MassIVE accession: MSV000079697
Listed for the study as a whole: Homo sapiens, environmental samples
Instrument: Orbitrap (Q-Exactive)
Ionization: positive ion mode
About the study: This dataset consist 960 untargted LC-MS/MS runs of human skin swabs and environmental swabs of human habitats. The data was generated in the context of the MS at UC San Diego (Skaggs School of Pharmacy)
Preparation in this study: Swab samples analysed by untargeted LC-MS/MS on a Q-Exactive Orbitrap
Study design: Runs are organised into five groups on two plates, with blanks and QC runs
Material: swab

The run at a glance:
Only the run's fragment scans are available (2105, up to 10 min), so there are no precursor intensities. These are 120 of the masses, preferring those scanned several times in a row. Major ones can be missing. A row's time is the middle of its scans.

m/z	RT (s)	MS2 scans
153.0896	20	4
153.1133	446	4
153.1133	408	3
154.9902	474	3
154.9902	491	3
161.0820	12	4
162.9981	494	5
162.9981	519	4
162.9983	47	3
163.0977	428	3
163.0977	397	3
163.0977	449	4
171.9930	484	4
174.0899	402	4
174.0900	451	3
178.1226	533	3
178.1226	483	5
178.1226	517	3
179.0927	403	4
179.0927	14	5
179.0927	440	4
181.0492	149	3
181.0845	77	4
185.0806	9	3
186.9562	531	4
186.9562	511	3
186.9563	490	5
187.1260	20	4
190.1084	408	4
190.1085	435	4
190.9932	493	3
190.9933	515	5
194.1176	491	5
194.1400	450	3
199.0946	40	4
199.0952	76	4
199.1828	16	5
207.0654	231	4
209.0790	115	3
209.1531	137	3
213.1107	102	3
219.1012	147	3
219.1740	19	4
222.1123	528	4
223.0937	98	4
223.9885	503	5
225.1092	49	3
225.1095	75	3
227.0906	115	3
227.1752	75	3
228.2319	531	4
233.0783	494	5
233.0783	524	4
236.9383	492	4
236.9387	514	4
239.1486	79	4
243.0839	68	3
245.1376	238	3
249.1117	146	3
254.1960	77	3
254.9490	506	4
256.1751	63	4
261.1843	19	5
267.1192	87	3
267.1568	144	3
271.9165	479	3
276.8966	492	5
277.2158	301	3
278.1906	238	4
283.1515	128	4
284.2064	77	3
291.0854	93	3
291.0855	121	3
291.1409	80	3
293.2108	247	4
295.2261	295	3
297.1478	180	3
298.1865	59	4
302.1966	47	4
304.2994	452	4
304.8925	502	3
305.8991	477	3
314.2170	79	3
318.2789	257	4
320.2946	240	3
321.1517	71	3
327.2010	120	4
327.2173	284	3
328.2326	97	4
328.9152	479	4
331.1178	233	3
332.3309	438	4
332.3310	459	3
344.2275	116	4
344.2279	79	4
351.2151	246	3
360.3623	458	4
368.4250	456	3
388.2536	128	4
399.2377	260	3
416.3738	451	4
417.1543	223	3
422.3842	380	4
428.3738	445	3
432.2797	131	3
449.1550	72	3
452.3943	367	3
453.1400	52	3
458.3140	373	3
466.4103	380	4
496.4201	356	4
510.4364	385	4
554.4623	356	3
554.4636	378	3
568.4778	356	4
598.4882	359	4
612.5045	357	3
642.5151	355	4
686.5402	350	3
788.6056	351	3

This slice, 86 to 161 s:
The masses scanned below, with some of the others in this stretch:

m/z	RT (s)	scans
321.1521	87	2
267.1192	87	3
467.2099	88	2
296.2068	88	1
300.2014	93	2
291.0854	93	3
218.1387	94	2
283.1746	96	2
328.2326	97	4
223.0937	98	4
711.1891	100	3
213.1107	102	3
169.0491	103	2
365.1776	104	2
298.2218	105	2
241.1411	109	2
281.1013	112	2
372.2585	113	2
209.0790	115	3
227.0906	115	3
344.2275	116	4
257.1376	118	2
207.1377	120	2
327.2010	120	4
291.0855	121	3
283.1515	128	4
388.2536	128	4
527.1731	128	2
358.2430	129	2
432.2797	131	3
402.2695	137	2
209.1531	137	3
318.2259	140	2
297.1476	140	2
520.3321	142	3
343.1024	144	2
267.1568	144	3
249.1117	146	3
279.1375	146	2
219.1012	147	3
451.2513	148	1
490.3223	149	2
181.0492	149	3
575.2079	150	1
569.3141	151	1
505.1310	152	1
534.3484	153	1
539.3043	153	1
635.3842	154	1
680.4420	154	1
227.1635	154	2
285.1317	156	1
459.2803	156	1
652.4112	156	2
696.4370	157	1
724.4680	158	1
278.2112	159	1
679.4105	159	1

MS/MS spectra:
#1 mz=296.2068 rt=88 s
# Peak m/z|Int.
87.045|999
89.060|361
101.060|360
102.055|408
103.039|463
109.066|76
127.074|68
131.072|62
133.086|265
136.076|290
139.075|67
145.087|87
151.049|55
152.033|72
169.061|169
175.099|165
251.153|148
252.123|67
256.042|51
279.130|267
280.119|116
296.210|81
Tentative composition C13H30NO6+. Estimated probability 0.59.
Assigned peaks: 296.210 precursor | 145.087 C7H13O3+ | 139.075 C8H11O2+ | 136.076 C8H10NO+ | 103.039 C4H7O3+ | 102.055 C4H8NO2+ | 101.060 C5H9O2+ | 89.060 C4H9O2+ | 87.045 C4H7O2+

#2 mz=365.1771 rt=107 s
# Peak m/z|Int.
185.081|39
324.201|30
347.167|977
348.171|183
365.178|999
Tentative composition C14H30NaO9+. This ion alone may not settle the call. Estimated probability 0.52.
Assigned peaks: 365.178 precursor | 347.167 C14H28NaO8+ (H2O lost) | 185.081 C9H13O4+

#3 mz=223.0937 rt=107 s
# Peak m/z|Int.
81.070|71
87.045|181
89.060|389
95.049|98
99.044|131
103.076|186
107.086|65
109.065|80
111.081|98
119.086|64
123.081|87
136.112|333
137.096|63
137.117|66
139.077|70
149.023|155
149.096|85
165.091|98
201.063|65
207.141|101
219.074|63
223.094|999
Tentative composition C10H16NaO4+. Estimated probability 0.63.
Assigned peaks: 223.094 precursor | 165.091 C10H13O2+ | 149.096 C10H13O+ | 137.096 C9H13O+ (CH3NaO3 lost) | 123.081 C8H11O+ (C2H5NaO3 lost) | 119.086 C9H11+ | 111.081 C7H11O+ (C3H5NaO3 lost) | 109.065 C7H9O+ (C3H7NaO3 lost) | 107.086 C8H11+ (C2H5NaO4 lost) | 103.076 C5H11O2+ (C5H5NaO2 lost) | 99.044 C5H7O2+ (C5H9NaO2 lost) | 95.049 C6H7O+ (C4H9NaO3 lost) | 89.060 C4H9O2+ (C6H7NaO2 lost) | 87.045 C4H7O2+ (C6H9NaO2 lost) | 81.070 C6H9+ (C4H7NaO4 lost)

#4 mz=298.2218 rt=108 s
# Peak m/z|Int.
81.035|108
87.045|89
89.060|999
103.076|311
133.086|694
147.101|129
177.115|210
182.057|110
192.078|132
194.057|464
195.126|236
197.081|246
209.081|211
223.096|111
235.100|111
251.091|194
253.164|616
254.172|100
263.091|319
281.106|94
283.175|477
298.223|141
Tentative composition C13H32NO6+. A better scan would help confirm this.

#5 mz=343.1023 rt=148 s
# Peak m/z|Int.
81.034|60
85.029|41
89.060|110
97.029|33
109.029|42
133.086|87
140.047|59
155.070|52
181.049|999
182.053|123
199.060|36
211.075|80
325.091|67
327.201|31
Tentatively COc1cc(C(=O)OCC2OC(O)C(O)C(O)C2O)cc(OC)c1O or a related isomer (C15H20O10, [M+H-H2O]+). Estimated probability 0.51.
Assigned peaks: 325.091 C15H17O8+ (H2O lost) | 211.075 C14H11O2+ | 181.049 C9H9O4+ (C6H10O5 lost) | 155.070 C8H11O3+ (C7H8O6 lost) | 109.029 C6H5O2+ | 89.060 C4H9O2+ | 85.029 C4H5O2+ | 81.034 C5H5O+
Structure candidates for C15H20O10 [M+H-H2O]+, most likely first: COc1cc(C(=O)OCC2OC(O)C(O)C(O)C2O)cc(OC)c1O (0.38) | Benzoic acid + 1O, 2MeO, O-Hex, COc1cc(C(=O)OC2OC(CO)C(O)C(O)C2O)cc(OC)c1O (0.06) | something else (0.56)

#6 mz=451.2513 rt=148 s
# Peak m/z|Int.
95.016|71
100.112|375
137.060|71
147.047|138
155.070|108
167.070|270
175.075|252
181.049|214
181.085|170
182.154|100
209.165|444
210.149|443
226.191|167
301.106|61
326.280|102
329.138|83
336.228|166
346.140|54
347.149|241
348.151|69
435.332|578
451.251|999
Tentative composition C19H40NaO10+. A better scan would help confirm this.

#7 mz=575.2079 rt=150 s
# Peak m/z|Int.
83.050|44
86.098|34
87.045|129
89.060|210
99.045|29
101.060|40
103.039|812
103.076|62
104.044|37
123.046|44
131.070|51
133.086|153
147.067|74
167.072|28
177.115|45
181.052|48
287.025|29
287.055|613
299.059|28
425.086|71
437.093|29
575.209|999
Likely formula C27H36O12 ([M+Na]+, ion C27H36NaO12+). Estimated probability 0.82.
Assigned peaks: 575.209 precursor | 287.055 C15H11O6+ | 131.070 C6H11O3+ | 103.076 C5H11O2+ | 103.039 C4H7O3+ | 101.060 C5H9O2+ | 89.060 C4H9O2+ | 87.045 C4H7O2+

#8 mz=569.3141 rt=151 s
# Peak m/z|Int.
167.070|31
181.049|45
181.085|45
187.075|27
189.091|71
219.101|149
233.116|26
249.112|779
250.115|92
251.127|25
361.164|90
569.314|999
Tentatively dodecaethylene glycol, OCCOCCOCCOCCOCCOCCOCCOCCOCCOCCOCCOCCO (C24H50O13, [M+Na]+). This ion alone may not settle the call. Estimated probability 0.67.
Assigned peaks: 569.314 precursor | 249.112 C14H17O4+ | 219.101 C13H15O3+ | 189.091 C12H13O2+ | 181.085 C10H13O3+ | 181.049 C9H9O4+

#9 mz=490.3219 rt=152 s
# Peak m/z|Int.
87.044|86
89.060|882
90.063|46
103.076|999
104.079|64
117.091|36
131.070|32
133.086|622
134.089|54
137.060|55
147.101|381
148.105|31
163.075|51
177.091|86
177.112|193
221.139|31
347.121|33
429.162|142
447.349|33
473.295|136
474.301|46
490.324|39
Likely COCCOCCOCCOCCOCCOCCOCCOCCOCCOCCO (C21H44O11, [M+NH4]+). Estimated probability 0.74. Class: Organooxygen compounds.
Assigned peaks: 490.324 precursor | 473.295 C21H45O11+ (NH3 lost) | 177.112 C8H17O4+ | 177.091 C11H13O2+ | 163.075 C10H11O2+ | 147.101 C7H15O3+ (piece *CCOCCOCCOC) | 137.060 C8H9O2+ | 103.076 C5H11O2+ (piece *CCOCCOC) | 89.060 C4H9O2+ | 87.044 C4H7O2+
Structure candidates for C21H44O11 [M+NH4]+, most likely first: COCCOCCOCCOCCOCCOCCOCCOCCOCCOCCO (0.74) | something else (0.26)

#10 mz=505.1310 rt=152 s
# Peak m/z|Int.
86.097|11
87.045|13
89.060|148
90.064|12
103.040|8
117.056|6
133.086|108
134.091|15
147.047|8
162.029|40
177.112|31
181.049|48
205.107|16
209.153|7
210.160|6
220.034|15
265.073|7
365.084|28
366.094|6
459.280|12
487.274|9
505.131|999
Likely formula C22H26O12 ([M+Na]+, ion C22H26NaO12+). Estimated probability 0.99. Class: Tannins.
Assigned peaks: 505.131 precursor | 365.084 C15H18NaO9+ (C7H8O3 lost) | 220.034 C9H9NaO5+• | 209.153 C13H21O2+ | 205.107 C9H17O5+ | 181.049 C9H9O4+ | 177.112 C8H17O4+ | 162.029 C7H7NaO3+• | 89.060 C4H9O2+ | 87.045 C4H7O2+
Structure candidates for C22H26O12 [M+Na]+, most likely first: 4-Hydroxy-2-methoxyphenol 1-O-(6-O-syringoyl)glucoside, COc1cc(O)ccc1OC1OC(COC(=O)c2cc(OC)c(O)c(OC)c2)C(O)C(O)C1O (0.10) | COc1cc(OC2OC(COC(=O)c3cc(OC)c(O)c(OC)c3)C(O)C(O)C2O)ccc1O (0.07) | something else (0.83)

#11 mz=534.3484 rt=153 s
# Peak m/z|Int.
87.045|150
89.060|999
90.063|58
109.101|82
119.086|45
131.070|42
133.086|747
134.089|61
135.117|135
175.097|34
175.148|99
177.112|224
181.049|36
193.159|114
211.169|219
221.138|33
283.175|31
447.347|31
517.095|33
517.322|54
Likely formula C23H48O12 ([M+NH4]+, ion C23H52NO12+). Estimated probability 0.81. Class: Organooxygen compounds.
Assigned peaks: 517.322 C23H49O12+ (NH3 lost) | 211.169 C13H23O2+ | 193.159 C13H21O+ | 177.112 C8H17O4+ | 175.148 C13H19+ | 135.117 C10H15+ | 131.070 C6H11O3+ | 119.086 C9H11+ | 109.101 C8H13+ | 89.060 C4H9O2+ | 87.045 C4H7O2+
Structure candidates for C23H48O12 [M+NH4]+, most likely first: COCCOCCOCCOCCOCCOCCOCCOCCOCCOCCOCCO (0.13) | CC(O)COCCOCCOCCOCCOCCOCCOCCOCCOCCOCCO (0.04) | something else (0.83)

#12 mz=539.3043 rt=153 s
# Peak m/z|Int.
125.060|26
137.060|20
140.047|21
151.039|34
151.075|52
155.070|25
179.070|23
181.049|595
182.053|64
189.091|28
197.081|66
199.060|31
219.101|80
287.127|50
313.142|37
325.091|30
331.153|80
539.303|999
Elutes with scan 11, and the two masses fit one molecule, C23H48O12, as [M+NH4]+ there and [M+Na]+ here. Tentatively COCCOCCOCCOCCOCCOCCOCCOCCOCCOCCOCCO (C23H48O12, [M+Na]+). Estimated probability 0.57. Class: Organooxygen compounds. This ion alone may not settle the call.
Assigned peaks: 539.303 precursor | 287.127 C17H19O4+ | 219.101 C13H15O3+ | 199.060 C9H11O5+ | 197.081 C10H13O4+ | 189.091 C12H13O2+ | 181.049 C9H9O4+ | 155.070 C8H11O3+ | 151.075 C9H11O2+ | 151.039 C8H7O3+ | 125.060 C7H9O2+

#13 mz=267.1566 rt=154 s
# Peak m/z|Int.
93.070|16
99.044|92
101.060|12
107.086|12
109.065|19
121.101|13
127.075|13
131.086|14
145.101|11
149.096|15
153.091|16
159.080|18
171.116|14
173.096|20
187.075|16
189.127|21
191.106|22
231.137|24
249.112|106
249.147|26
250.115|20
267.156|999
Likely formula C13H24O4 ([M+Na]+, ion C13H24NaO4+). This ion alone may not settle the call. Estimated probability 0.89.
Assigned peaks: 267.156 precursor | 249.147 C13H22NaO3+ (H2O lost) | 189.127 C13H17O+ | 171.116 C13H15+ | 153.091 C9H13O2+ | 149.096 C10H13O+ | 145.101 C11H13+ | 131.086 C10H11+ | 127.075 C7H11O2+ (C6H13NaO2 lost) | 121.101 C9H13+ | 109.065 C7H9O+ | 107.086 C8H11+ | 101.060 C5H9O2+ (C8H15NaO2 lost) | 99.044 C5H7O2+ (C8H17NaO2 lost) | 93.070 C7H9+

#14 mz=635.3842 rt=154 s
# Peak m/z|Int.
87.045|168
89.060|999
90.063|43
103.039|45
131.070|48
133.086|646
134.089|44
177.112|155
Likely HO-PEG14-OH, OCCOCCOCCOCCOCCOCCOCCOCCOCCOCCOCCOCCOCCOCCO (C28H58O15, [M+H]+). Estimated probability 0.83. Class: Organooxygen compounds.
Assigned peaks: 177.112 C8H17O4+ (piece *CCOCCOCCOCCO) | 131.070 C6H11O3+ | 103.039 C4H7O3+ | 89.060 C4H9O2+ (piece *CCOCCO) | 87.045 C4H7O2+
Structure candidates for C28H58O15 [M+H]+, most likely first: HO-PEG14-OH, OCCOCCOCCOCCOCCOCCOCCOCCOCCOCCOCCOCCOCCOCCO (0.83) | something else (0.17)

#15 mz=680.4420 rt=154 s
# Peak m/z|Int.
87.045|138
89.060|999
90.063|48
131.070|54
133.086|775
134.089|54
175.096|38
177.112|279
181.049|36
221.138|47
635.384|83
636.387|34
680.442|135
Likely formula C30H62O15 ([M+NH4]+, ion C30H66NO15+). Estimated probability 0.87. Class: Organooxygen compounds.
Assigned peaks: 680.442 precursor | 635.384 C28H59O15+ (C2H7N lost) | 221.138 C10H21O5+ | 177.112 C8H17O4+ | 131.070 C6H11O3+ | 89.060 C4H9O2+ | 87.045 C4H7O2+
Structure candidates for C30H62O15 [M+NH4]+, most likely first: CCOCCOCCOCCOCCOCCOCCOCCOCCOCCOCCOCCOCCOCCOCCO (0.43) | OCCOCCOCCOCCOCCOCCOCCCCOCCOCCOCCOCCOCCOCCOCCO (0.17) | something else (0.40)

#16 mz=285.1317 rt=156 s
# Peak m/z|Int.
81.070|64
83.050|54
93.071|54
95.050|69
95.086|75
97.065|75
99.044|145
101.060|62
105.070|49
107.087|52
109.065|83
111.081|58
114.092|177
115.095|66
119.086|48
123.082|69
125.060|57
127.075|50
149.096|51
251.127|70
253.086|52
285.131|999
Tentative composition C12H22NaO6+. A better scan would help confirm this. Estimated probability 0.60.
Assigned peaks: 285.131 precursor | 149.096 C10H13O+ | 127.075 C7H11O2+ (C5H11NaO4 lost) | 125.060 C7H9O2+ | 119.086 C9H11+ | 111.081 C7H11O+ (C5H11NaO5 lost) | 109.065 C7H9O+ | 105.070 C8H9+ | 101.060 C5H9O2+ (C7H13NaO4 lost) | 99.044 C5H7O2+ (C7H15NaO4 lost) | 97.065 C6H9O+ (C6H13NaO5 lost) | 95.086 C7H11+ (C5H11NaO6 lost) | 95.050 C6H7O+ | 83.050 C5H7O+ | 81.070 C6H9+

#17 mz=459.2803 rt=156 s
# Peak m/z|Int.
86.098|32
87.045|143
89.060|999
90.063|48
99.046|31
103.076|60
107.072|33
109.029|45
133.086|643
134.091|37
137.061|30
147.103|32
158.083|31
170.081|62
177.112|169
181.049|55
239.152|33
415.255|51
Likely decaethylene glycol, OCCOCCOCCOCCOCCOCCOCCOCCOCCOCCO (C20H42O11, [M+H]+). Estimated probability 0.87. Class: Organooxygen compounds.
Assigned peaks: 415.255 C18H39O10+ (C2H4O lost) | 181.049 C9H9O4+ | 177.112 C8H17O4+ (piece *CCOCCOCCOCCO) | 109.029 C6H5O2+ | 103.076 C5H11O2+ | 89.060 C4H9O2+ (piece *CCOCCO) | 87.045 C4H7O2+
Structure candidates for C20H42O11 [M+H]+, most likely first: decaethylene glycol, OCCOCCOCCOCCOCCOCCOCCOCCOCCOCCO (0.87) | something else (0.13)

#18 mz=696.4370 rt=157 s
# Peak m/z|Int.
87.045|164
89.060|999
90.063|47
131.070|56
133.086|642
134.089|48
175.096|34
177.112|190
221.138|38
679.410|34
Likely HO-PEG15-OH, OCCOCCOCCOCCOCCOCCOCCOCCOCCOCCOCCOCCOCCOCCOCCO (C30H62O16, [M+NH4]+). Estimated probability 0.89. Class: Organooxygen compounds.
Assigned peaks: 177.112 C8H17O4+ (piece *CCOCCOCCOCCO) | 131.070 C6H11O3+ | 89.060 C4H9O2+ (piece *CCOCCO) | 87.045 C4H7O2+
Structure candidates for C30H62O16 [M+NH4]+, most likely first: HO-PEG15-OH, OCCOCCOCCOCCOCCOCCOCCOCCOCCOCCOCCOCCOCCOCCOCCO (0.89) | something else (0.11)

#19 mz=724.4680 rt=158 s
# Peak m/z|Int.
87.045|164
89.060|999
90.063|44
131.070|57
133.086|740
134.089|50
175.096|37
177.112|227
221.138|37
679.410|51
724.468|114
Tentative composition C32H70NO16+. Estimated probability 0.59.
Assigned peaks: 724.468 precursor | 679.410 C30H63O16+ (C2H7N lost) | 177.112 C8H17O4+ | 131.070 C6H11O3+ | 89.060 C4H9O2+ | 87.045 C4H7O2+
Structure candidates for C32H66O16 [M+NH4]+, most likely first: OCCOCCOCCOCCOCCOCCOCCOCCCCOCCOCCOCCOCCOCCOCCOCCO (in silico) (0.11) | CCOCCOCCOCCOCCOCCOCCOCCOCCOCCOCCOCCOCCOCCOCCOCCO (0.04) | something else (0.85)

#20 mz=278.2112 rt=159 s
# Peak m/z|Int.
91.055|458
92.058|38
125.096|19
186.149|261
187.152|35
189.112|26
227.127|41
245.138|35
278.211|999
Likely formula C17H28NO2 ([M]+, ion C17H28NO2+). Estimated probability 0.87. Class: Benzene and substituted derivatives.
Assigned peaks: 278.211 precursor | 186.149 C10H20NO2+ (C7H8 lost) | 125.096 C8H13O+ (C9H15NO lost) | 91.055 C7H7+ (C10H21NO2 lost)
Structure candidates for C17H28NO2 [M]+, most likely first: C[N+](C)(CCCCCCCC(=O)O)Cc1ccccc1 (in silico) (0.24) | something else (0.76)

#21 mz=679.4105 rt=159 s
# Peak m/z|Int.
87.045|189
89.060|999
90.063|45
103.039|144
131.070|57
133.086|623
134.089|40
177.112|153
Comes out with scan 18, and together they fit one molecule, C30H62O16, as [M+NH4]+ there and [M+H]+ here. Likely HO-PEG15-OH, OCCOCCOCCOCCOCCOCCOCCOCCOCCOCCOCCOCCOCCOCCOCCO (C30H62O16, [M+H]+). Estimated probability 0.86. Class: Organooxygen compounds.
Assigned peaks: 177.112 C8H17O4+ (piece *CCOCCOCCOCCO) | 131.070 C6H11O3+ | 103.039 C4H7O3+ | 89.060 C4H9O2+ (piece *CCOCCO) | 87.045 C4H7O2+
Structure candidates for C30H62O16 [M+H]+, most likely first: HO-PEG15-OH, OCCOCCOCCOCCOCCOCCOCCOCCOCCOCCOCCOCCOCCOCCOCCO (0.86) | something else (0.14)

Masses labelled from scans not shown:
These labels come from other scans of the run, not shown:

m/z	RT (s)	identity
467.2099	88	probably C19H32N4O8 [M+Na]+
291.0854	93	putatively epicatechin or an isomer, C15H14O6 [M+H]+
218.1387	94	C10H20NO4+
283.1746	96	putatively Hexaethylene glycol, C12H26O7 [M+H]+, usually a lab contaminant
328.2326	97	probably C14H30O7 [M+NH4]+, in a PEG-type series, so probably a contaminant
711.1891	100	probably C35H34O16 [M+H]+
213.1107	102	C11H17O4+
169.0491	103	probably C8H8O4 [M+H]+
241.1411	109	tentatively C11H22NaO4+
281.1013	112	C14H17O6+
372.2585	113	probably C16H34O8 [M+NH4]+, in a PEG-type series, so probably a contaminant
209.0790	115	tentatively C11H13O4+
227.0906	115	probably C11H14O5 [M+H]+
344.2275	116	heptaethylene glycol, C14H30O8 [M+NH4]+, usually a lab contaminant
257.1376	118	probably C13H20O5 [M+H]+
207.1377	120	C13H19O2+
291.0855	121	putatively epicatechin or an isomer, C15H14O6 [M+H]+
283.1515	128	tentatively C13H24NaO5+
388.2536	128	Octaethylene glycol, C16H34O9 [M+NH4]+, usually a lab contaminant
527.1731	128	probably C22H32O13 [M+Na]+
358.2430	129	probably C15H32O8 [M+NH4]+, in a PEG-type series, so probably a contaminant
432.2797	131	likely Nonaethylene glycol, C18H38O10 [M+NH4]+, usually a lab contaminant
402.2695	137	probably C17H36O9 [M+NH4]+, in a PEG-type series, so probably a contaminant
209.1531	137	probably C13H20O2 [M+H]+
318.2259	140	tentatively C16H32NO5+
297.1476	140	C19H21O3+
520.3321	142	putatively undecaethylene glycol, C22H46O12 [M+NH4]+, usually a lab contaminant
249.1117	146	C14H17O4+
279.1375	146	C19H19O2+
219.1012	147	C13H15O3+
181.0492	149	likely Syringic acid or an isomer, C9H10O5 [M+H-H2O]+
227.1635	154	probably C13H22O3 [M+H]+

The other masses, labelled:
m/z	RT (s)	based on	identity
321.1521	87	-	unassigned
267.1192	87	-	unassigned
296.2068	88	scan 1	tentatively C13H30NO6+
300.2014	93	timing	probably [M+NH4]+ of the molecule that gives 283.1746 (putatively Hexaethylene glycol), usually a lab contaminant
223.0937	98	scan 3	tentatively C10H16NaO4+
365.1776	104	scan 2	tentatively C14H30NaO9+
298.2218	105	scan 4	tentatively C13H32NO6+
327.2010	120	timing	probably [M+H]+ of the molecule that gives 344.2275 (heptaethylene glycol), usually a lab contaminant
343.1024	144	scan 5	tentatively COc1cc(C(=O)OCC2OC(O)C(O)C(O)C2O)cc(OC)c1O or an isomer, C15H20O10 [M+H-H2O]+
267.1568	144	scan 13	probably C13H24O4 [M+Na]+
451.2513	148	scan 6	tentatively C19H40NaO10+
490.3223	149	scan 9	likely COCCOCCOCCOCCOCCOCCOCCOCCOCCOCCO, C21H44O11 [M+NH4]+, usually a lab contaminant
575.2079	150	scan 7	probably C27H36O12 [M+Na]+
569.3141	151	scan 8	tentatively dodecaethylene glycol, C24H50O13 [M+Na]+, usually a lab contaminant
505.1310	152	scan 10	probably C22H26O12 [M+Na]+
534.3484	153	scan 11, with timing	probably [M+NH4]+ of the molecule that gives 539.3043 (tentatively COCCOCCOCCOCCOCCOCCOCCOCCOCCOCCOCCO), usually a lab contaminant
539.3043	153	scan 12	tentatively COCCOCCOCCOCCOCCOCCOCCOCCOCCOCCOCCO, C23H48O12 [M+Na]+, usually a lab contaminant
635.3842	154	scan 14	likely HO-PEG14-OH, C28H58O15 [M+H]+, usually a lab contaminant
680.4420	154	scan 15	probably C30H62O15 [M+NH4]+, in a PEG-type series, so probably a contaminant
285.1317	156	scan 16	tentatively C12H22NaO6+
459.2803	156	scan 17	likely decaethylene glycol, C20H42O11 [M+H]+, usually a lab contaminant
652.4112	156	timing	probably [M+NH4]+ of the molecule that gives 635.3842 (likely HO-PEG14-OH), usually a lab contaminant
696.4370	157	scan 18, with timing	probably [M+NH4]+ of the molecule that gives 679.4105 (likely HO-PEG15-OH), usually a lab contaminant
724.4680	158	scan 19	tentatively C32H70NO16+, in a PEG-type series, so probably a contaminant
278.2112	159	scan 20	probably C17H28NO2 [M]+
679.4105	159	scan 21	likely HO-PEG15-OH, C30H62O16 [M+H]+, usually a lab contaminant

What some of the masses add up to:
- At 96 s, 2 masses probably come from one molecule, putatively Hexaethylene glycol (C12H26O7), usually a lab contaminant: 283.1746 [M+H]+ and 300.2014 [M+NH4]+.
- At 116 s, 2 masses probably come from one molecule, heptaethylene glycol (C14H30O8), usually a lab contaminant: 344.2275 [M+NH4]+ and 327.2010 [M+H]+.
- At 153 s, 2 masses probably come from one molecule, tentatively COCCOCCOCCOCCOCCOCCOCCOCCOCCOCCOCCO (C23H48O12), usually a lab contaminant: 539.3043 [M+Na]+ and 534.3484 [M+NH4]+.
- At 154 s, 2 masses probably come from one molecule, likely HO-PEG14-OH (C28H58O15), usually a lab contaminant: 635.3842 [M+H]+ and 652.4112 [M+NH4]+.
- At 159 s, 2 masses probably come from one molecule, likely HO-PEG15-OH (C30H62O16), usually a lab contaminant: 679.4105 [M+H]+ and 696.4370 [M+NH4]+.